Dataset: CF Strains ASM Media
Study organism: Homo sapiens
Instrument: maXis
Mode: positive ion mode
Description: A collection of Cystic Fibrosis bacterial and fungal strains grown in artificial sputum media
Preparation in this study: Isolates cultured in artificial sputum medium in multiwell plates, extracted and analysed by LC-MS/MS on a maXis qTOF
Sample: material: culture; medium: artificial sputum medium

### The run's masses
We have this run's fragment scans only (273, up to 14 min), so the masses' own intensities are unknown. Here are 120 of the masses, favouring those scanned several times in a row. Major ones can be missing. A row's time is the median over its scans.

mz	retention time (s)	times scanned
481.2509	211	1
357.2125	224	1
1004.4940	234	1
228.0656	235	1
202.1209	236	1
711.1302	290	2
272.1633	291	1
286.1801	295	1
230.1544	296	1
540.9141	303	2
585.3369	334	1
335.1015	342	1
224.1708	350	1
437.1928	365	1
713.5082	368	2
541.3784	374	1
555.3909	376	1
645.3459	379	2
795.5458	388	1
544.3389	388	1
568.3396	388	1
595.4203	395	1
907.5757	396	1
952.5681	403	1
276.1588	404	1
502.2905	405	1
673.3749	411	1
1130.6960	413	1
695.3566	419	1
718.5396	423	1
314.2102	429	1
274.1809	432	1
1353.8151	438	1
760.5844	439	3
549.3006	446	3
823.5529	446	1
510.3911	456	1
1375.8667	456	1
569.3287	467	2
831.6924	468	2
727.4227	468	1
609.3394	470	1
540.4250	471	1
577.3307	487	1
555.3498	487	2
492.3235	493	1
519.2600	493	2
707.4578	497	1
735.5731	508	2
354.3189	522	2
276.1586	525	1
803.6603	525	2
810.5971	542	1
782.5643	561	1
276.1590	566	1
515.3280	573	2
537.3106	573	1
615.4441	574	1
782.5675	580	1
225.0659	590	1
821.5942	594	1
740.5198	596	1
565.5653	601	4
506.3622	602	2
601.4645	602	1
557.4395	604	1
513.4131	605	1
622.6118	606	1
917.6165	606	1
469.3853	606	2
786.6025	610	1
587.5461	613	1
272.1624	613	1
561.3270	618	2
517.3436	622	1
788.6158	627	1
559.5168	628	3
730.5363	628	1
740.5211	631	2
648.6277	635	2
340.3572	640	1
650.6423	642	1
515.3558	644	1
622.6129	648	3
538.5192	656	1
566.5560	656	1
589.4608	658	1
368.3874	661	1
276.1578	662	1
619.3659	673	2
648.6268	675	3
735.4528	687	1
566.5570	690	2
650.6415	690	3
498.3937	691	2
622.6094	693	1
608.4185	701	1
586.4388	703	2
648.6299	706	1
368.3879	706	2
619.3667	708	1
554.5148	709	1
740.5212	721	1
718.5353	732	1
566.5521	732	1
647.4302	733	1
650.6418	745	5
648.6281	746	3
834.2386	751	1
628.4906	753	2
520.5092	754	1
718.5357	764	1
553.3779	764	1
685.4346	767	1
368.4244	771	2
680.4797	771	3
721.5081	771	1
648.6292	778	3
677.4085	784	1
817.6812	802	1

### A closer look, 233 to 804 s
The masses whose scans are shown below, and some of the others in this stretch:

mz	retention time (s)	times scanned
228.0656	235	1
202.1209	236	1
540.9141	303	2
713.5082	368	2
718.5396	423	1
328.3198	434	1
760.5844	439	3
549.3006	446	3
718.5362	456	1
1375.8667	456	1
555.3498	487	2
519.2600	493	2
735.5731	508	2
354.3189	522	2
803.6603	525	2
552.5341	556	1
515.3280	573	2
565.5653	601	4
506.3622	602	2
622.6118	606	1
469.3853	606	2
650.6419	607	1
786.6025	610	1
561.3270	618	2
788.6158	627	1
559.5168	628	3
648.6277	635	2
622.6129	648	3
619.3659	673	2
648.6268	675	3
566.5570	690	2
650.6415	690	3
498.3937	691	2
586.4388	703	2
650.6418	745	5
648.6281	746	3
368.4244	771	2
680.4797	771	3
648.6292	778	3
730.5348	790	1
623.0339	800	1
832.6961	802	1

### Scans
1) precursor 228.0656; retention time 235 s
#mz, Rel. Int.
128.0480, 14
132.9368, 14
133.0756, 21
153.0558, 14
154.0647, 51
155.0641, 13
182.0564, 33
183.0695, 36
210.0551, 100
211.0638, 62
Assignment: The ion is C13H10NO3+.
Peak assignments:
  210.0551: C13H8NO2+
  154.0647: C11H8N+

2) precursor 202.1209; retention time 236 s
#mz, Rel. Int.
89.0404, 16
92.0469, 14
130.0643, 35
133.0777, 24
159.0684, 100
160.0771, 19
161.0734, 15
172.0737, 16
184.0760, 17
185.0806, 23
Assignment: Tentative composition C13H16NO+. A better scan would help confirm this. Much of the strong signal is not assigned to this ion.

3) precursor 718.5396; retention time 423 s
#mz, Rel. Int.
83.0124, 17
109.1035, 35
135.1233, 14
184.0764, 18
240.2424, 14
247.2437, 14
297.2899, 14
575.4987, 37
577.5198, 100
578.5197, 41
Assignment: The ion is C39H77NO8P+. Class: Glycerophospholipids.
Peak assignments:
  577.5198: C37H69O4+
  247.2437: C18H31+
  184.0764: C12H10NO+
  83.0124: C4H3O2+

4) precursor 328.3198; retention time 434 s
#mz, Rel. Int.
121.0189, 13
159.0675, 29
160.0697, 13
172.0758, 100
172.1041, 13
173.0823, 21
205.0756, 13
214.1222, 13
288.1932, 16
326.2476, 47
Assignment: Tentative composition C20H42NO2+. A better scan would help confirm this.

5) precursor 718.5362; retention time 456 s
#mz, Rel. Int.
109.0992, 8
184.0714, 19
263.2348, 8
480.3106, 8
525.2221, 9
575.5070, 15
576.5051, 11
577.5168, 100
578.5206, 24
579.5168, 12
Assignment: The ion is C39H77NO8P+. Class: Glycerophospholipids.
Peak assignments:
  577.5168: C37H69O4+
  575.5070: C37H67O4+
  480.3106: C23H47NO7P+
  263.2348: C18H31O+

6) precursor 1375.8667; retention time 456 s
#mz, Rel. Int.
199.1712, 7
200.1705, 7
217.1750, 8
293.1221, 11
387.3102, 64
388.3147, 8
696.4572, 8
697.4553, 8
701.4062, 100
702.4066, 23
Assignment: Tentative composition C68H127O27+. Another ion of the same compound would help confirm this. Much of the strong signal is not assigned to this ion.

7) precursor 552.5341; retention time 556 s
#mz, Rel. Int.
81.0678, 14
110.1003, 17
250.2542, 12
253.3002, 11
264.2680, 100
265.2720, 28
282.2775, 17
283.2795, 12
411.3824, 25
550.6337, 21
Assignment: Lipid: Cer 18:1;O2/17:0 (C35H69NO3, [M+H]+). Double-bond positions are not determined.
Peak assignments:
  411.3824: C26H51O3+
  282.2775: C18H36NO+
  264.2680: C18H34N+
  250.2542: C17H32N+

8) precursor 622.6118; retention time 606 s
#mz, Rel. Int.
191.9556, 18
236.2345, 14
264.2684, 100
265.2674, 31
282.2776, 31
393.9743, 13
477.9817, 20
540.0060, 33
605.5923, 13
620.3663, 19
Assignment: ceramide; Cer 18:1;O2/22:0; C40H79NO3; [M+H]+. Double-bond positions are not determined.
Peak assignments:
  282.2776: C18H36NO+
  264.2684: C18H34N+

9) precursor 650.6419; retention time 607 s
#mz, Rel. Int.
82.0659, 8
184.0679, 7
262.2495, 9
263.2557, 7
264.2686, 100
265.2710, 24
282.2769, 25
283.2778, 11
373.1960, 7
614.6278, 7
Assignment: Fragments are those of a ceramide. Mass fits Cer 18:1;O2/24:0, C42H83NO3, as [M+H]+. Double-bond positions are not determined.
Peak assignments:
  614.6278: C42H80NO+
  282.2769: C18H36NO+
  264.2686: C18H34N+
  82.0659: C5H8N+

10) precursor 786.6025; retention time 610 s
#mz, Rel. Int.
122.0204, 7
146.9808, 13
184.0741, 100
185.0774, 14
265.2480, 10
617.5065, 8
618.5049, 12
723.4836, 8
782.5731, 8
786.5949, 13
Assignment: The ion is C44H85NO8P+. Class: Glycerophospholipids.
Peak assignments:
  786.5949: precursor
  618.5049: C38H68NO5+
  184.0741: C5H15NO4P+

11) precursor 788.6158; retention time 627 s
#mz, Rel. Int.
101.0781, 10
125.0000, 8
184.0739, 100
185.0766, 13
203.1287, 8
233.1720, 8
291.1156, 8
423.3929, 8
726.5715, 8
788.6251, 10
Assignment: Lipid: PC 36:1 (C44H86NO8P, [M+H]+). Only the total of carbons and double bonds is known.
Peak assignments:
  788.6251: precursor
  203.1287: C10H19O4+
  184.0739: C5H15NO4P+
  125.0000: C2H6O4P+

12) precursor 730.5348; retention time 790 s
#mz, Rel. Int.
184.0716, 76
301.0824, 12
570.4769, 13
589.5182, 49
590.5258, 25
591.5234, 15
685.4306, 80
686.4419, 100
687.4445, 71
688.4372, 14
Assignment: Tentative composition C40H77NO8P+. Much of the strong signal is not assigned to this ion.

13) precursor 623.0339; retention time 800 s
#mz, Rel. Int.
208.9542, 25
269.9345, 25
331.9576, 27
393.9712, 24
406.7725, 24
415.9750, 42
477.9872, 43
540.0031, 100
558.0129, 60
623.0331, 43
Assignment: No formula scored well. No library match.

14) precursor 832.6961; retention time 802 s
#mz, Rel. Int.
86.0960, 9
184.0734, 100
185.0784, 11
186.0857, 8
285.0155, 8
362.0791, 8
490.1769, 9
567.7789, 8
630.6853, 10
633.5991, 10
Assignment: Tentatively the lipid SM 42:1;O3 (C47H95N2O7P, [M+H]+). The selected precursor is its M+1 isotope peak.

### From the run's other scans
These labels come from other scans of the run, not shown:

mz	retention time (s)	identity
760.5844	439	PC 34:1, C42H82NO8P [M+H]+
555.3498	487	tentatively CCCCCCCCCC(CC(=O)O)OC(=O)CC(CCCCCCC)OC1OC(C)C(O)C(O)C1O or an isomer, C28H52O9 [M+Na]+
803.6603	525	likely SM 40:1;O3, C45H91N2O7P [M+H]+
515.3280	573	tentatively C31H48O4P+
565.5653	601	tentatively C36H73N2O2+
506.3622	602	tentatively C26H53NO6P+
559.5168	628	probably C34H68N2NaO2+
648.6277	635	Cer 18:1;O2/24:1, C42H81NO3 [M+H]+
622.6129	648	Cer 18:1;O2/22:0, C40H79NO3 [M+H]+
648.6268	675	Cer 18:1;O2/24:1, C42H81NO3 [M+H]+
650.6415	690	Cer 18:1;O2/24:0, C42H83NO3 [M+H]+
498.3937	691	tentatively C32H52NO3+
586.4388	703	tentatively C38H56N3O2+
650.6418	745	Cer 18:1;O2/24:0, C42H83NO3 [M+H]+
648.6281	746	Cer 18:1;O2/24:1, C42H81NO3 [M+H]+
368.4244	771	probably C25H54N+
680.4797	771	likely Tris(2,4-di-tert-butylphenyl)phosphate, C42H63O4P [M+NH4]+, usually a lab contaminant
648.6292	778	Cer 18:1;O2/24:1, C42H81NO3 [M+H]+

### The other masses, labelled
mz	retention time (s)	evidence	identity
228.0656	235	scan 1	C13H10NO3+
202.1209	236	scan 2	tentatively C13H16NO+ (the spectrum may be mixed)
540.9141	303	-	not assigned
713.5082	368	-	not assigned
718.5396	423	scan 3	C39H77NO8P+
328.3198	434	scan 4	tentatively C20H42NO2+
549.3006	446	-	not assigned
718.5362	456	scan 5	C39H77NO8P+
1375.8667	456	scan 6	tentatively C68H127O27+ (the spectrum may be mixed)
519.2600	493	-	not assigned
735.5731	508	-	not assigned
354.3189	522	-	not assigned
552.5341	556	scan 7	Cer 18:1;O2/17:0, C35H69NO3 [M+H]+
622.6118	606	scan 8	Cer 18:1;O2/22:0, C40H79NO3 [M+H]+
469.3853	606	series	probably a PEG-type polymer or detergent, in a series 44.026 Da apart in neutral mass
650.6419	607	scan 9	Cer 18:1;O2/24:0, C42H83NO3 [M+H]+
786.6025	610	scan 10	C44H85NO8P+
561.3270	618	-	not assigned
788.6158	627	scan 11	PC 36:1, C44H86NO8P [M+H]+
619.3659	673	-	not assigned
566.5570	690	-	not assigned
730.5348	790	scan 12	tentatively C40H77NO8P+ (the spectrum may be mixed)
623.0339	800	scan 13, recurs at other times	not assigned (perhaps background, or a peak's tail)
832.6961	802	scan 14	perhaps an isotope peak of C47H96N2O7P+